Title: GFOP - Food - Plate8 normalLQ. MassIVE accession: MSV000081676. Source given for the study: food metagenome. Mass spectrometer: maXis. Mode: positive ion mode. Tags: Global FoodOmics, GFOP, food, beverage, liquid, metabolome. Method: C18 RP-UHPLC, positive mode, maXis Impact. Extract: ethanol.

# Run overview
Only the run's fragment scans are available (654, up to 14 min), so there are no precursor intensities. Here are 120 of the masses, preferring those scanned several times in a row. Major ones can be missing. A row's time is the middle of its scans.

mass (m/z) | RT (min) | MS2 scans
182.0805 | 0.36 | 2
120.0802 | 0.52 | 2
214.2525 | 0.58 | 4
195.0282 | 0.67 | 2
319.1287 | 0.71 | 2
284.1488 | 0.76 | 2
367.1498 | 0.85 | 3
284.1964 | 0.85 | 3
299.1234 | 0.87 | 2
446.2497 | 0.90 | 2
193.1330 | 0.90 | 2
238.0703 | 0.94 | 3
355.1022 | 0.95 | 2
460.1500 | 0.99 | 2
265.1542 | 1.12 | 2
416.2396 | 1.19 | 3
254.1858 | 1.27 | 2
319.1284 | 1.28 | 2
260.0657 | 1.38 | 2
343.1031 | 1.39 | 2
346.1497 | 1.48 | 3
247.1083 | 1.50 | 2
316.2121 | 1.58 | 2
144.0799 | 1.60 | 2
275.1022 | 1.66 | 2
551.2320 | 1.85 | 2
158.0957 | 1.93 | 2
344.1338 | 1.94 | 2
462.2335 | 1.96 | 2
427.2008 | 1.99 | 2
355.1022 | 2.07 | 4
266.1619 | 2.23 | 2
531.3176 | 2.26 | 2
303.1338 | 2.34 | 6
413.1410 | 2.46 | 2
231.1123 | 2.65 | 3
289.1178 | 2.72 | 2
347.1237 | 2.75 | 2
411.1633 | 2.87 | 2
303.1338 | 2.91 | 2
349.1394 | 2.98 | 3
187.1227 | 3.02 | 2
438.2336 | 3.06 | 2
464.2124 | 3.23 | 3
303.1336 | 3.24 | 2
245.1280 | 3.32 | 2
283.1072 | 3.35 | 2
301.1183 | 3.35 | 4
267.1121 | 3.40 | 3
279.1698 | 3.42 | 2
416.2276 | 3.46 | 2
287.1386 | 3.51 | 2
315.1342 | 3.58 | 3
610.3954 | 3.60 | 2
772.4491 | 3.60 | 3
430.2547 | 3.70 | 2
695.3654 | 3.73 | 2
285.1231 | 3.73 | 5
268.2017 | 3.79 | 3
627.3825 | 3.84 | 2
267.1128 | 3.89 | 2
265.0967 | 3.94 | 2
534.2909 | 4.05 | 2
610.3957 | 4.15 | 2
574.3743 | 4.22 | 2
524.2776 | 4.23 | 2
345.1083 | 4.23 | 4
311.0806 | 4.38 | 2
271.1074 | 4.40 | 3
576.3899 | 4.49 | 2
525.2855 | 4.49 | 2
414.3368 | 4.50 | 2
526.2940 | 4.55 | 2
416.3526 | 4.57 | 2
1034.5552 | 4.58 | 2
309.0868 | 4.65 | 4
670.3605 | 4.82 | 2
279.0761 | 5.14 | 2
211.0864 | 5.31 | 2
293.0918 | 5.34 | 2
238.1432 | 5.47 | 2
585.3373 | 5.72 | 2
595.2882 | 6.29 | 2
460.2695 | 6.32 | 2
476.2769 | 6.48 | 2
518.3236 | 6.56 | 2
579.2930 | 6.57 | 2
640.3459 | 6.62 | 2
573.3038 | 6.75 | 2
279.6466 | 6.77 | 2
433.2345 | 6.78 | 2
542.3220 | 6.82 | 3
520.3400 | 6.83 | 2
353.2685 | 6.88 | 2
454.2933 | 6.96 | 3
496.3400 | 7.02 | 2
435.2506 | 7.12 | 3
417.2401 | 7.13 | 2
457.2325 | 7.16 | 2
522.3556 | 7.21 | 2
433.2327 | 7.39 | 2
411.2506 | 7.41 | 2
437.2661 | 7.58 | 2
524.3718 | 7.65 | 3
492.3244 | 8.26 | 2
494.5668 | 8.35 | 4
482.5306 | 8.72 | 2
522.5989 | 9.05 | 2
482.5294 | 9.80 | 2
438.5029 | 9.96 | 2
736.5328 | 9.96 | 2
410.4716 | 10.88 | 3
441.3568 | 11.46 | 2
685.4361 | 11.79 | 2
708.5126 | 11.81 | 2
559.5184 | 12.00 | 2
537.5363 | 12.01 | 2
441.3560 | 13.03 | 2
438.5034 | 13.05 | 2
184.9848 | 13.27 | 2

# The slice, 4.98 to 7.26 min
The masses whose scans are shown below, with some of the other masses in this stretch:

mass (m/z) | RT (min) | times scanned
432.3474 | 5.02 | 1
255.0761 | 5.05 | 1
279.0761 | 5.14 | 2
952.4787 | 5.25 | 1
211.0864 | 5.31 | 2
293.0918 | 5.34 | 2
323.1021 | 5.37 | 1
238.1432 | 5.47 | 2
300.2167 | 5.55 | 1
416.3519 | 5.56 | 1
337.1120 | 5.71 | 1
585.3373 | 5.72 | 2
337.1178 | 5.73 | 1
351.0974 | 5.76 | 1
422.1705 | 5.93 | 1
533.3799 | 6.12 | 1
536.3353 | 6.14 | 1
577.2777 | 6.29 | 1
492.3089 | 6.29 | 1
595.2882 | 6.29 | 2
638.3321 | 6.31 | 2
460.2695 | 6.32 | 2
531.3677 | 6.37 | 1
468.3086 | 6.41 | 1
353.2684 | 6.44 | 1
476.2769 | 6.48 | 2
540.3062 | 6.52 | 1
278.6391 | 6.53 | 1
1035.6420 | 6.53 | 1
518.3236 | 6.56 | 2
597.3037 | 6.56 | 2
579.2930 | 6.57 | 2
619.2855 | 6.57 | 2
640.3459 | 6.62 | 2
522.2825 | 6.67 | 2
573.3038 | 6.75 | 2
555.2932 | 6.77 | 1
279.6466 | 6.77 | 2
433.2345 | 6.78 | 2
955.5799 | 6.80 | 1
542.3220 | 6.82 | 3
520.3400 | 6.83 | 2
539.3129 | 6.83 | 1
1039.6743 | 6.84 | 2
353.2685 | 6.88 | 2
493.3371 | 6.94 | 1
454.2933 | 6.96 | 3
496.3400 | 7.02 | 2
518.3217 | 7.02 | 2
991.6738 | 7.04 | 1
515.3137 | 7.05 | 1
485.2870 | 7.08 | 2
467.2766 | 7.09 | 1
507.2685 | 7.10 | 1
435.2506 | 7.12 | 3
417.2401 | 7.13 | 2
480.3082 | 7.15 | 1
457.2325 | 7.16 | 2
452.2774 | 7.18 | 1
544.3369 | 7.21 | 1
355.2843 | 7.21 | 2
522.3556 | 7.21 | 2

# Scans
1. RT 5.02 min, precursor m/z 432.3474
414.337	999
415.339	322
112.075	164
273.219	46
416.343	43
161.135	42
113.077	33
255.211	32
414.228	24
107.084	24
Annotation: [M+H]+ of C27H45NO3; a weak lead is CC1CNC2C(C)C3C(CC4C5CCC6CC(O)CCC6(C)C5CCC43C)OC2(O)C1 or something close to it. Class: Steroids and steroid derivatives.
Possible structures for C27H45NO3 [M+H]+ (probability): CC1CNC2C(C)C3C(CC4C5CCC6CC(O)CCC6(C)C5CCC43C)OC2(O)C1, p=0.19 | CC1CNC2(CC1O)OC1CC3C4CCC5CC(O)CCC5(C)C4CCC3(C)C1C2C, p=0.06 | Peimine, CC1CCC2N(C1)CC1C3CC4C(CC(O)C5CC(O)CCC54C)C3CCC1C2(C)O, p=0.03 | none of these, p=0.72
Peaks: 112.075: C6H10NO+ | 273.219: C19H29O+ | 414.337: C27H44NO2+ loss of H2O

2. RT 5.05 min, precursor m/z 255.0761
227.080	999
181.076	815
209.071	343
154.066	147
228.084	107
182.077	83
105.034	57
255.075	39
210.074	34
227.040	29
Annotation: C14H11N2O3+; most likely C14H10N2O3 as [M+H]+. No structure assigned.
Possible structures for C14H10N2O3 [M+H]+ (probability): 9H-Pyrido(3,4-b)indole-3-carboxylic acid, 1-acetyl-, CC(=O)c1nc(C(=O)O)cc2c1[nH]c1ccccc12, p=0.15 | O=C(O)c1cc2c([nH]c3ccccc32)c(C=CO)n1 (in silico), p=0.10 | none of these, p=0.75
Peaks: 181.076: C12H9N2+ loss of C2H2O3 | 209.071: C13H9N2O+ loss of CH2O2 | 227.080: C13H11N2O2+ loss of CO | 255.075: C14H11N2O3+ precursor

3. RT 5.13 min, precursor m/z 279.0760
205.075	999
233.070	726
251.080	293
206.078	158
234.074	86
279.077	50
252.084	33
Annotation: C16H11N2O3+; most likely C16H10N2O3 as [M+H]+. No structure assigned.
Possible structures for C16H10N2O3 [M+H]+ (probability): 1-(furan-3-yl)-9H-pyrido[3,4-b]indole-3-carboxylic acid, O=C(O)c1cc2c([nH]c3ccccc32)c(-c2ccoc2)n1, p=0.17 | Dehydroxymethylflazine, O=C(O)c1cc2c([nH]c3ccccc32)c(-c2ccco2)n1, p=0.15 | none of these, p=0.68
Peaks: 205.075: C14H9N2+ loss of C2H2O3 | 233.070: C15H9N2O+ loss of CH2O2 | 251.080: C15H11N2O2+ loss of CO | 279.077: C16H11N2O3+ precursor

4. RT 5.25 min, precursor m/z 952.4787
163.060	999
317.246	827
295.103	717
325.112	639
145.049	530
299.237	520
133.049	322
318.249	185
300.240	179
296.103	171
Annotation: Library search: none. No formula scored well.

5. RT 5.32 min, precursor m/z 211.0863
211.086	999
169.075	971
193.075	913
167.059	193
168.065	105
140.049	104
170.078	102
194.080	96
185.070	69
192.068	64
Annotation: Level 2: 1-acetyl beta carboline | C13H10N2O | [M+H]+ | c12ccccc1c1ccnc(C(C)=O)c1[nH]2. Belongs to Harmala alkaloids.
Peaks: 167.059: C11H7N2+ loss of C2H4O | 169.075: C11H9N2+ loss of C2H2O | 185.070: C11H9N2O+ loss of C2H2 | 193.075: C13H9N2+ loss of H2O | 211.086: C13H11N2O+ precursor

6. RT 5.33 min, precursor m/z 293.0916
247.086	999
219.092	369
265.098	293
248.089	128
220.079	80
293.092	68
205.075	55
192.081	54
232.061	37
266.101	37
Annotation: C17H13N2O3+; most likely C17H12N2O3 as [M+H]+. No structure assigned.
Possible structures for C17H12N2O3 [M+H]+ (probability): Cc1ccc(-c2nc(C(=O)O)cc3c2[nH]c2ccccc23)o1 (in silico), p=0.17 | O=C(O)Cc1c2ccccc2n2c1[nH]c(=O)c1ccccc12, p=0.06 | none of these, p=0.77
Peaks: 192.081: C14H10N+ | 205.075: C14H9N2+ loss of C3H4O3 | 219.092: C15H11N2+ loss of C2H2O3 | 247.086: C16H11N2O+ loss of CH2O2 | 293.092: C17H13N2O3+ precursor

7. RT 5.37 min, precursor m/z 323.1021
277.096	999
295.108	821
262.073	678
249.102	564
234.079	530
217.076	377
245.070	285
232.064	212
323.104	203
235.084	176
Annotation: C18H15N2O4+; most likely C18H14N2O4 as [M+H]+. No structure assigned.
Possible structures for C18H14N2O4 [M+H]+ (probability): Flazine methyl ether, COCc1ccc(-c2nc(C(=O)O)cc3c2[nH]c2ccccc23)o1, p=0.47 | none of these, p=0.53
Peaks: 217.076: C15H9N2+ | 234.079: C15H10N2O+• | 245.070: C16H9N2O+ loss of C2H6O3 | 249.102: C16H13N2O+ loss of C2H2O3 | 262.073: C16H10N2O2+• | 277.096: C17H13N2O2+ loss of CH2O2 | 295.108: C17H15N2O3+ loss of CO | 323.104: C18H15N2O4+ precursor

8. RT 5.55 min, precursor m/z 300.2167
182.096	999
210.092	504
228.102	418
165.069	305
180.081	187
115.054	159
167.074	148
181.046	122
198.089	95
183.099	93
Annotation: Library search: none. No formula scored well.

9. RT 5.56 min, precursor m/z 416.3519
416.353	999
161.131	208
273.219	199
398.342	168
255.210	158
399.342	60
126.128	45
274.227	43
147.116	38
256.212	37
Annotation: [M+H]+ of Tomatidine (C27H45NO2); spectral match. CC1CCC2(NC1)OC1CC3C4CCC5CC(O)CCC5(C)C4CCC3(C)C1C2C. Class: Lipids and lipid-like molecules > Steroids and steroid derivatives.
Peaks: 126.128: C8H16N+ | 147.116: C11H15+ | 161.131: C12H17+ | 255.210: C19H27+ | 273.219: C19H29O+ | 398.342: C27H44NO+ loss of H2O | 416.353: C27H46NO2+ precursor

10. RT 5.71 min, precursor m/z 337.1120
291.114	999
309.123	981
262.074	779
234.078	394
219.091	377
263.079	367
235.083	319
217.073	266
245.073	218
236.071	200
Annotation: Likely metal adduct ion.

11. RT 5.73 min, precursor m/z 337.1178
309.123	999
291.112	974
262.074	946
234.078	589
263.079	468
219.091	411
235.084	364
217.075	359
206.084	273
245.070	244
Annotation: C19H17N2O4+; most likely C19H16N2O4 as [M+H]+. No structure assigned.
Possible structures for C19H16N2O4 [M+H]+ (probability): CCOCc1ccc(-c2nc(C(=O)O)cc3c2[nH]c2ccccc23)o1 (in silico), p=0.12 | none of these, p=0.88
Peaks: 206.084: C14H10N2+• | 217.075: C15H9N2+ | 219.091: C15H11N2+ | 234.078: C15H10N2O+• | 235.084: C15H11N2O+ | 245.070: C16H9N2O+ loss of C3H8O3 | 262.074: C16H10N2O2+• | 291.112: C18H15N2O2+ loss of CH2O2 | 309.123: C18H17N2O3+ loss of CO

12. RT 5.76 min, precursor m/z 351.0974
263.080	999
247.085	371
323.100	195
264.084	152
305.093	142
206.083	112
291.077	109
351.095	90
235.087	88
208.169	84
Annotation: C19H15N2O5+; most likely C19H14N2O5 as [M+H]+. No structure assigned.
Peaks: 206.083: C14H10N2+• | 247.085: C16H11N2O+ | 263.080: C16H11N2O2+ loss of C3H4O3 | 291.077: C17H11N2O3+ loss of C2H4O2 | 323.100: C18H15N2O4+ loss of CO | 351.095: C19H15N2O5+ precursor

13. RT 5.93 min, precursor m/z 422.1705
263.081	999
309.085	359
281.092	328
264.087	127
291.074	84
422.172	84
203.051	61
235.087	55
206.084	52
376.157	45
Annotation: C23H24N3O5+; most likely C23H23N3O5 as [M+H]+. No structure assigned. Class: Harmala alkaloids.
Possible structures for C23H23N3O5 [M+H]+ (probability): CC(C)CC(NC(=O)c1cc2c([nH]c3ccccc32)c(-c2ccc(CO)o2)n1)C(=O)O (in silico), p=0.11 | CCC(C)C(NC(=O)c1cc2c([nH]c3ccccc32)c(-c2ccc(CO)o2)n1)C(=O)O (in silico), p=0.08 | none of these, p=0.81
Peaks: 263.081: C16H11N2O2+ | 281.092: C16H13N2O3+ | 291.074: C17H11N2O3+ | 309.085: C17H13N2O4+ | 422.172: C23H24N3O5+ precursor

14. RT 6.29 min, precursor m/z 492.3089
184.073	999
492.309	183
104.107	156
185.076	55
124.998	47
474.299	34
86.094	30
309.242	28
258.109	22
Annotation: Fragments are those of a lysophosphatidylcholine. Mass fits LPC 16:2, C24H46NO7P, as [M+H]+.
Peaks: 104.107: C5H14NO+ | 184.073: C5H15NO4P+ | 492.309: C24H47NO7P+ precursor

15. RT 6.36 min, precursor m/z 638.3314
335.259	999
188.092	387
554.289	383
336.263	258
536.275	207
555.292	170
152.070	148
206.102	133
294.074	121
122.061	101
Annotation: [M+H]+ of C29H52NO12P; a weak lead is Hexosyl LPE 18:3, CCC=CCC=CCC=CCCCCCCCC(=O)OC(CO)COP(=O)(O)OCCNC1OC(CO)C(O)C(O)C1O or something close to it. Class: Glycerophospholipids.
Possible structures for C29H52NO12P [M+H]+ (probability): Hexosyl LPE 18:3, CCC=CCC=CCC=CCCCCCCCC(=O)OC(CO)COP(=O)(O)OCCNC1OC(CO)C(O)C(O)C1O, p=0.19 | CCC=CCC=CCC=CCCCCCCCC(=O)OCC(O)COP(=O)(O)OCCNCC1(O)OCC(O)C(O)C1O (in silico), p=0.07 | CCC=CCC=CCC=CCCCCCCCC(=O)OC(CO)COP(=O)(O)OCCNCC1(O)OCC(O)C(O)C1O (in silico), p=0.04 | none of these, p=0.70
Peaks: 152.070: C8H10NO2+ | 188.092: C8H14NO4+ | 206.102: C8H16NO5+ | 536.275: C28H43NO7P+ | 554.289: C28H45NO8P+

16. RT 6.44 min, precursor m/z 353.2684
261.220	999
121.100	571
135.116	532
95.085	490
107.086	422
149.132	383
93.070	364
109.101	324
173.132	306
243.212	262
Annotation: Composition C21H37O4+; not identified further. Class: Fatty Acyls.
Peaks: 93.070: C7H9+ | 95.085: C7H11+ | 107.086: C8H11+ | 109.101: C8H13+ | 121.100: C9H13+ | 135.116: C10H15+ | 149.132: C11H17+ | 173.132: C13H17+ | 261.220: C18H29O+ loss of C3H8O3

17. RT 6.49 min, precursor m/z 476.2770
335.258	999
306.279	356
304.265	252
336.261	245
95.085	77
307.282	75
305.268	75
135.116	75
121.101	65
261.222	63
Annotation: lysophosphatidylethanolamine; LPE 18:3; C23H42NO7P; [M+H]+.
Peaks: 95.085: C7H11+ | 121.101: C9H13+ | 135.116: C10H15+ | 306.279: C20H36NO+ | 335.258: C21H35O3+

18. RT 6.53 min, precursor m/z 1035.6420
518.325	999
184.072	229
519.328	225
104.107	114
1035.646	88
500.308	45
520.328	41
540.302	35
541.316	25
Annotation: Tentative composition C52H97N2O14P2+. Class: Glycerophospholipids.
Peaks: 104.107: C5H14NO+ | 184.072: C5H15NO4P+ | 1035.646: C52H97N2O14P2+ precursor

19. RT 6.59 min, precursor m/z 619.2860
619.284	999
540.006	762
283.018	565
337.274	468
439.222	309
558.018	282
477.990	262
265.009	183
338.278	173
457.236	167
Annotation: Composition C27H49NaO12P+; not identified further.

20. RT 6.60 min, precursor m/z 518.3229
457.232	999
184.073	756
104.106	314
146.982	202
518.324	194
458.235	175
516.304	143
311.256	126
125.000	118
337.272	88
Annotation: C26H49NO7P+; most likely C26H48NO7P as [M+H]+. No structure assigned.

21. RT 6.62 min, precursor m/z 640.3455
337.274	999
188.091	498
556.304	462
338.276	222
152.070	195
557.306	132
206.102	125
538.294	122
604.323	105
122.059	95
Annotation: C29H55NO12P+; most likely C29H54NO12P as [M+H]+. No structure assigned. Class: Glycerophospholipids.
Possible structures for C29H54NO12P [M+H]+ (probability): CCCCCC=CCC=CCCCCCCCC(=O)OCC(O)COP(=O)(O)OCCNCC1(O)OCC(O)C(O)C1O, p=0.44 | CCCCCC=CCC=CCCCCCCCC(=O)OC(CO)COP(=O)(O)OCCNCC1(O)OCC(O)C(O)C1O, p=0.27 | Hexosyl LPE 18:2, CCCCCC=CCC=CCCCCCCCC(=O)OC(CO)COP(=O)(O)OCCNC1OC(CO)C(O)C(O)C1O, p=0.06 | none of these, p=0.23
Peaks: 122.059: C7H8NO+ | 152.070: C8H10NO2+ | 188.091: C8H14NO4+ | 206.102: C8H16NO5+ | 337.274: C21H37O3+ | 538.294: C21H49NO12P+ | 556.304: C28H47NO8P+ | 604.323: C29H51NO10P+ loss of 2 H2O

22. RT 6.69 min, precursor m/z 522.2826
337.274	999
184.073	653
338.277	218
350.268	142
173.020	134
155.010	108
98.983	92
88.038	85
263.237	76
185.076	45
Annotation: A weak lead: LPS 18:2, C24H44NO9P, [M+H]+.
Peaks: 88.038: C3H6NO2+ | 98.983: H4O4P+ | 155.010: C3H8O5P+ | 173.020: C3H10O6P+ | 184.073: C5H15NO4P+ | 263.237: C18H31O+ | 337.274: C21H37O3+ | 350.268: C21H36NO3+

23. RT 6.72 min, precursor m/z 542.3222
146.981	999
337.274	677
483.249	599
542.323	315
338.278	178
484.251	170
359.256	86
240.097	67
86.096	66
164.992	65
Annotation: C26H50NNaO7P+; most likely C26H50NO7P as [M+Na]+. No structure assigned. Class: Glycerophospholipids.
Peaks: 86.096: C5H12N+ | 146.981: C2H5NaO4P+ | 164.992: C2H7NaO5P+ | 359.256: C23H35O3+ | 542.323: C26H50NNaO7P+ precursor

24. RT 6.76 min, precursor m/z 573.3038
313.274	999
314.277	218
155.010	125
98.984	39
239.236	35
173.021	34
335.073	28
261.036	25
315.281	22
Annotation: Likely the lipid LPI 16:0 (C25H49O12P, [M+H]+).
Peaks: 155.010: C3H8O5P+ | 313.274: C19H37O3+

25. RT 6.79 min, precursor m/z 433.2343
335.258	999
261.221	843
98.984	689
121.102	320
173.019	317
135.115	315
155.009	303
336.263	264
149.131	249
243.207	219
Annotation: C21H38O7P+; most likely C21H37O7P as [M+H]+. No structure assigned. Class: Glycerophospholipids.
Peaks: 98.984: H4O4P+ | 121.102: C9H13+ | 135.115: C10H15+ | 155.009: C3H8O5P+ | 261.221: C18H29O+ | 335.258: C21H35O3+ loss of H3PO4

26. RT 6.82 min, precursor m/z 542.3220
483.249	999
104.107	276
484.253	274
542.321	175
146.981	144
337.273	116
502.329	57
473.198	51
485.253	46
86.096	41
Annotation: C26H50NNaO7P+; most likely C26H50NO7P as [M+Na]+. No structure assigned. Class: Glycerophospholipids.
Peaks: 86.096: C5H12N+ | 104.107: C5H14NO+ | 146.981: C2H5NaO4P+ | 337.273: C21H37O3+ | 483.249: C23H41NaO7P+ loss of C3H9N | 502.329: C26H49NO6P+ loss of HNaO

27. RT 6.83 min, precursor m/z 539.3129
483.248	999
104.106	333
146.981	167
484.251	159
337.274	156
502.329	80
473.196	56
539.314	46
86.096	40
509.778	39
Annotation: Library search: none. No formula scored well. Losses from the precursor: C4H8 to 483.248. By mass alone: 104.106 C5H14NO+. Possible markers: 104.106 (choline).

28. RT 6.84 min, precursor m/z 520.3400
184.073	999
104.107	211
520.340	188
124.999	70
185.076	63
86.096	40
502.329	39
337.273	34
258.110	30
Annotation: Appears at about the same time as scan 23, and together they fit one molecule, C26H50NO7P, as [M+Na]+ there and [M+H]+ here. lysophosphatidylcholine; LPC 18:2; C26H50NO7P; [M+H]+.
Peaks: 104.107: C5H14NO+ | 124.999: C2H6O4P+ | 184.073: C5H15NO4P+ | 520.340: C26H51NO7P+ precursor

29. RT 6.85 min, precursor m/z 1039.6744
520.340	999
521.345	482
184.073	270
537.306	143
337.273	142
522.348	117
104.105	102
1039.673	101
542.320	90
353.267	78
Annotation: Comes out with scan 28, and the two masses fit one molecule, C26H50NO7P, as [M+H]+ there and [2M+H]+ here. The ion is then C52H101N2O14P2+.

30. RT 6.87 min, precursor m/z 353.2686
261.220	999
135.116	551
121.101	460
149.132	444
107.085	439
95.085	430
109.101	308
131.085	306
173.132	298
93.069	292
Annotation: C21H37O4+; most likely C21H36O4 as [M+H]+. No structure assigned.
Peaks: 93.069: C7H9+ | 95.085: C7H11+ | 107.085: C8H11+ | 109.101: C8H13+ | 121.101: C9H13+ | 131.085: C10H11+ | 135.116: C10H15+ | 149.132: C11H17+ | 173.132: C13H17+ | 261.220: C18H29O+ loss of C3H8O3

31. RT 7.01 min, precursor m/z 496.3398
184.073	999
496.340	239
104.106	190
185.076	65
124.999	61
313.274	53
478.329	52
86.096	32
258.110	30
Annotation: Fragments are those of a lysophosphatidylcholine. Mass fits LPC 16:0, C24H50NO7P, as [M+H]+. Branching and the place of the chain on the backbone are not determined.
Peaks: 104.106: C5H14NO+ | 124.999: C2H6O4P+ | 184.073: C5H15NO4P+ | 313.274: C19H37O3+ | 478.329: C24H49NO6P+ loss of H2O | 496.340: C24H51NO7P+ precursor

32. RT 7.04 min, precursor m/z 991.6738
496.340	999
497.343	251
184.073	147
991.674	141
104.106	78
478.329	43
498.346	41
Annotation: Comes out with scan 31, and the two masses fit one molecule, C24H50NO7P, as [M+H]+ there and [2M+H]+ here. The ion is then C48H101N2O14P2+.
Peaks: 104.106: C5H14NO+ | 184.073: C5H15NO4P+ | 991.674: C48H101N2O14P2+ precursor

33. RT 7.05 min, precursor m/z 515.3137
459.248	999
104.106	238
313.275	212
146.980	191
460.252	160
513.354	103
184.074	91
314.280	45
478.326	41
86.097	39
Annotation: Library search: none. No formula scored well. Losses from the precursor: C4H8 to 459.248. By mass alone: 104.106 C5H14NO+. Possible markers: 104.106 (choline).

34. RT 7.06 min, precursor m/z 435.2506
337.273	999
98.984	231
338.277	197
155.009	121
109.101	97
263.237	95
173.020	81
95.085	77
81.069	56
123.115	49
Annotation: A weak lead: LPA 18:2, C21H39O7P, [M+H]+.
Peaks: 81.069: C6H9+ | 95.085: C7H11+ | 98.984: H4O4P+ | 109.101: C8H13+ | 155.009: C3H8O5P+ | 173.020: C3H10O6P+ | 263.237: C18H31O+ | 337.273: C21H37O3+ loss of H3PO4

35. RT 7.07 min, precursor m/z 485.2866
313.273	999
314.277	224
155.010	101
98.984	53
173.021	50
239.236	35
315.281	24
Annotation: C22H45O9P, seen as [M+H]+: LPG 16:0. Compound class: lysophosphatidylglycerol.
Peaks: 155.010: C3H8O5P+ | 173.021: C3H10O6P+ | 239.236: C16H31O+ | 313.273: C19H37O3+

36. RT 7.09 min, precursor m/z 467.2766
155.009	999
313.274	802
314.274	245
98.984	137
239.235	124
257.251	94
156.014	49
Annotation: Comes out with scan 35, and the two masses fit one molecule, C22H45O9P, as [M+H]+ there and [M+H-H2O]+ here. A weak lead: LPG 16:0, C22H45O9P, [M+H-H2O]+. This ion alone may not settle the call.
Peaks: 98.984: H4O4P+ | 155.009: C3H8O5P+ | 239.235: C16H31O+

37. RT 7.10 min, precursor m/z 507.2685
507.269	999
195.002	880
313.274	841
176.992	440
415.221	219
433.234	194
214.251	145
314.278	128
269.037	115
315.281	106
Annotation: Elutes with scan 35, and the two masses fit one molecule, C22H45O9P, as [M+H]+ there and [M+Na]+ here. Likely the lipid LPG 16:0 (C22H45O9P, [M+Na]+).
Peaks: 176.992: C3H7NaO5P+ | 195.002: C3H9NaO6P+ | 313.274: C19H37O3+ | 433.234: C21H38O7P+ | 507.269: C22H45NaO9P+ precursor

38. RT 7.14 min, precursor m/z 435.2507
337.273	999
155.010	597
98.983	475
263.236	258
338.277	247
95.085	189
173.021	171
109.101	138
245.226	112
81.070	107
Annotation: A weak lead: LPA 18:2, C21H39O7P, [M+H]+.
Peaks: 81.070: C6H9+ | 95.085: C7H11+ | 98.983: H4O4P+ | 109.101: C8H13+ | 155.010: C3H8O5P+ | 173.021: C3H10O6P+ | 245.226: C18H29+ | 263.236: C18H31O+ | 337.273: C21H37O3+ loss of H3PO4

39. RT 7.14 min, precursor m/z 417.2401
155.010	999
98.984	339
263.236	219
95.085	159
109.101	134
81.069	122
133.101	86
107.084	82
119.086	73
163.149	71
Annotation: Comes out with scan 34, and together they fit one molecule, C21H39O7P, as [M+H]+ there and [M+H-H2O]+ here. The ion is then C21H38O6P+.
Possible structures for C21H37O6P [M+H]+ (probability): CPA(18:2(9Z,12Z)/0:0), CCCCCC=CCC=CCCCCCCCC(=O)OCC1COP(=O)(O)O1, p=0.43 | none of these, p=0.57
Peaks: 81.069: C6H9+ | 95.085: C7H11+ | 98.984: H4O4P+ | 107.084: C8H11+ | 109.101: C8H13+ | 119.086: C9H11+ | 133.101: C10H13+ | 155.010: C3H8O5P+ | 263.236: C18H31O+

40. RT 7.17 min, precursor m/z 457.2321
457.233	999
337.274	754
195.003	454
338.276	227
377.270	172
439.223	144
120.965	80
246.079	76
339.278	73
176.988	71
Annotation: Appears at about the same time as scan 34, and the two masses fit one molecule, C21H39O7P, as [M+H]+ there and [M+Na]+ here. That would make the ion C21H39NaO7P+.

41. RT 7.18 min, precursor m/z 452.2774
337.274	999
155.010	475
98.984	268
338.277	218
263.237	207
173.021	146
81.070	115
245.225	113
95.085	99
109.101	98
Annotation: Elutes with scan 34, and the two masses fit one molecule, C21H39O7P, as [M+H]+ there and [M+NH4]+ here. So this ion is probably C21H43NO7P+.
Peaks: 81.070: C6H9+ | 95.085: C7H11+ | 98.984: H4O4P+ | 109.101: C8H13+ | 155.010: C3H8O5P+ | 173.021: C3H10O6P+ | 245.225: C18H29+ | 263.237: C18H31O+

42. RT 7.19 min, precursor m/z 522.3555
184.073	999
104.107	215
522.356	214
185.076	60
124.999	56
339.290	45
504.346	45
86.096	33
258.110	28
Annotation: Fragments are those of a lysophosphatidylcholine. Mass fits LPC 18:1, C26H52NO7P, as [M+H]+.
Peaks: 104.107: C5H14NO+ | 124.999: C2H6O4P+ | 184.073: C5H15NO4P+ | 339.290: C21H39O3+ | 504.346: C26H51NO6P+ loss of H2O | 522.356: C26H53NO7P+ precursor

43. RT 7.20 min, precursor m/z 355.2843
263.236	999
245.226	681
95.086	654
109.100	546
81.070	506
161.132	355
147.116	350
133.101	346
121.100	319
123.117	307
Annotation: C21H39O4+; most likely C21H38O4 as [M+H]+. No structure assigned.
Peaks: 81.070: C6H9+ | 95.086: C7H11+ | 109.100: C8H13+ | 121.100: C9H13+ | 123.117: C9H15+ | 133.101: C10H13+ | 147.116: C11H15+ | 161.132: C12H17+ | 245.226: C18H29+ | 263.236: C18H31O+ loss of C3H8O3

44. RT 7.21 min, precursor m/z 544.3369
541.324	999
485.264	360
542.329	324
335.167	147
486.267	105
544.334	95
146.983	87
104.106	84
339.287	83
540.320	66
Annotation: Appears at about the same time as scan 42, and together they fit one molecule, C26H52NO7P, as [M+H]+ there and [M+Na]+ here. That would make the ion C26H52NNaO7P+.

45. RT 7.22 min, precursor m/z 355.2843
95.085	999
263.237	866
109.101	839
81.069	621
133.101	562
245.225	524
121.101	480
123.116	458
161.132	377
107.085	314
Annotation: C21H39O4+; most likely C21H38O4 as [M+H]+. No structure assigned.
Peaks: 81.069: C6H9+ | 95.085: C7H11+ | 107.085: C8H11+ | 109.101: C8H13+ | 121.101: C9H13+ | 123.116: C9H15+ | 133.101: C10H13+ | 161.132: C12H17+ | 245.225: C18H29+ | 263.237: C18H31O+ loss of C3H8O3

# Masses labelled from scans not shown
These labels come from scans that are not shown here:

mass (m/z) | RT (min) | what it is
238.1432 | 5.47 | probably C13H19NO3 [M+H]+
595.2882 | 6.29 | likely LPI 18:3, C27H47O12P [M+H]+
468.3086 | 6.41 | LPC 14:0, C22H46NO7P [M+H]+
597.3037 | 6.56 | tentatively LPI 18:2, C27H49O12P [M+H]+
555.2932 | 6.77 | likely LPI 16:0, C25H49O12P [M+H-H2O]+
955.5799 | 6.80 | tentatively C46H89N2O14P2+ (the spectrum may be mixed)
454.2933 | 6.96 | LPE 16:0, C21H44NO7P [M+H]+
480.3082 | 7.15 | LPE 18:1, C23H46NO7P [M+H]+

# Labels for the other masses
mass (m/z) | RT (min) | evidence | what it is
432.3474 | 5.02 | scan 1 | tentatively CC1CNC2C(C)C3C(CC4C5CCC6CC(O)CCC6(C)C5CCC43C)OC2(O)C1 or an isomer, C27H45NO3 [M+H]+
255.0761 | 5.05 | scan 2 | probably C14H10N2O3 [M+H]+
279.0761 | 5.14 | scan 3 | probably C16H10N2O3 [M+H]+
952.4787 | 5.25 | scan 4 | not assigned
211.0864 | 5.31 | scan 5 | putatively 1-acetyl beta carboline, C13H10N2O [M+H]+
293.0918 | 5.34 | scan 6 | probably C17H12N2O3 [M+H]+
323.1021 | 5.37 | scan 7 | probably C18H14N2O4 [M+H]+
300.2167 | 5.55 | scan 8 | not assigned
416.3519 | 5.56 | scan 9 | putatively Tomatidine, C27H45NO2 [M+H]+
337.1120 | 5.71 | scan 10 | probably a metal adduct ion
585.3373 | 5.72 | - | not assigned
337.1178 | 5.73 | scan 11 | probably C19H16N2O4 [M+H]+
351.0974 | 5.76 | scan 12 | probably C19H14N2O5 [M+H]+
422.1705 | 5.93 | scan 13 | probably C23H23N3O5 [M+H]+
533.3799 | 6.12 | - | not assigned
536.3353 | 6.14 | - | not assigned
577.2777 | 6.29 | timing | probably [M+H-H2O]+ of the molecule that gives 595.2882 (likely LPI 18:3)
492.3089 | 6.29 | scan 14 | LPC 16:2, C24H46NO7P [M+H]+
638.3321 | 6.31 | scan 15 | tentatively Hexosyl LPE 18:3 or an isomer, C29H52NO12P [M+H]+
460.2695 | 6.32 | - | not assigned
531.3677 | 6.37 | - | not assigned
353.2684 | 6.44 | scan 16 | C21H37O4+
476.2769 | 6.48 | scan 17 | LPE 18:3, C23H42NO7P [M+H]+
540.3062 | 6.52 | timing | probably [M+Na]+ of the molecule that gives 518.3236 (C26H48NO7P)
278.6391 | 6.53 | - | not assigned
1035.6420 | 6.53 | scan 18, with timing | probably [2M+H]+ of the molecule that gives 518.3236 (C26H48NO7P)
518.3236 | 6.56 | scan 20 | probably C26H48NO7P [M+H]+
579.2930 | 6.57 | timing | probably [M+H-H2O]+ of the molecule that gives 597.3037 (tentatively LPI 18:2)
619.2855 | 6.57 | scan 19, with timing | probably [M+Na]+ of the molecule that gives 597.3037 (tentatively LPI 18:2)
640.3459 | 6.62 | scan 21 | probably C29H54NO12P [M+H]+
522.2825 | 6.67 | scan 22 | tentatively LPS 18:2, C24H44NO9P [M+H]+
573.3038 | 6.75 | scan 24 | likely LPI 16:0, C25H49O12P [M+H]+
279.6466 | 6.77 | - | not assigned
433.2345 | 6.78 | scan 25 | probably C21H37O7P [M+H]+
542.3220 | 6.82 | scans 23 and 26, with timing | probably [M+Na]+ of the molecule that gives 520.3400 (LPC 18:2)
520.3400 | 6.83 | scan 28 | LPC 18:2, C26H50NO7P [M+H]+
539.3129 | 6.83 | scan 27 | not assigned
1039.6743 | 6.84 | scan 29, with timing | probably [2M+H]+ of the molecule that gives 520.3400 (LPC 18:2)
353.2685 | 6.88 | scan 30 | probably C21H36O4 [M+H]+
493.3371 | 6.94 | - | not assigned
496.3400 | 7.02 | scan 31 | LPC 16:0, C24H50NO7P [M+H]+
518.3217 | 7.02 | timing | probably [M+Na]+ of the molecule that gives 496.3400 (LPC 16:0)
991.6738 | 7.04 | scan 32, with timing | probably [2M+H]+ of the molecule that gives 496.3400 (LPC 16:0)
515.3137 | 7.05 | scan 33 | not assigned
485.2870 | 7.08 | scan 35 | putatively LPG 16:0, C22H45O9P [M+H]+
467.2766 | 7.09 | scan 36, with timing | probably [M+H-H2O]+ of the molecule that gives 485.2870 (putatively LPG 16:0)
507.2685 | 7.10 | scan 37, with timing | probably [M+Na]+ of the molecule that gives 485.2870 (putatively LPG 16:0)
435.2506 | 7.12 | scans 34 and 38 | tentatively LPA 18:2, C21H39O7P [M+H]+
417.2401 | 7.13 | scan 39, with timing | probably [M+H-H2O]+ of the molecule that gives 435.2506 (tentatively LPA 18:2)
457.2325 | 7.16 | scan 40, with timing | probably [M+Na]+ of the molecule that gives 435.2506 (tentatively LPA 18:2)
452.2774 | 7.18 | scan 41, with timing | probably [M+NH4]+ of the molecule that gives 435.2506 (tentatively LPA 18:2)
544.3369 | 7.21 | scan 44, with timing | probably [M+Na]+ of the molecule that gives 522.3556 (LPC 18:1)
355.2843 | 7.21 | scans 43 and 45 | probably C21H38O4 [M+H]+
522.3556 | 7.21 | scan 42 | LPC 18:1, C26H52NO7P [M+H]+

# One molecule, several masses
- At 6.29 min, 2 masses probably come from one molecule, likely LPI 18:3 (C27H47O12P): 595.2882 [M+H]+ and 577.2777 [M+H-H2O]+.
- At 6.56 min, 3 masses probably come from one molecule, C26H48NO7P: 518.3236 [M+H]+, 540.3062 [M+Na]+ and 1035.6420 [2M+H]+.
- At 6.56 min, 3 masses probably come from one molecule, tentatively LPI 18:2 (C27H49O12P): 597.3037 [M+H]+, 619.2855 [M+Na]+ and 579.2930 [M+H-H2O]+.
- At 6.83 min, 3 masses probably come from one molecule, LPC 18:2 (C26H50NO7P): 520.3400 [M+H]+, 542.3220 [M+Na]+ and 1039.6743 [2M+H]+.
- At 7.02 min, 3 masses probably come from one molecule, LPC 16:0 (C24H50NO7P): 496.3400 [M+H]+, 518.3217 [M+Na]+ and 991.6738 [2M+H]+.
- At 7.08 min, 3 masses probably come from one molecule, putatively LPG 16:0 (C22H45O9P): 485.2870 [M+H]+, 507.2685 [M+Na]+ and 467.2766 [M+H-H2O]+.
- At 7.12 min, 4 masses probably come from one molecule, tentatively LPA 18:2 (C21H39O7P): 435.2506 [M+H]+, 457.2325 [M+Na]+, 452.2774 [M+NH4]+ and 417.2401 [M+H-H2O]+.
- At 7.21 min, 2 masses probably come from one molecule, LPC 18:1 (C26H52NO7P): 522.3556 [M+H]+ and 544.3369 [M+Na]+.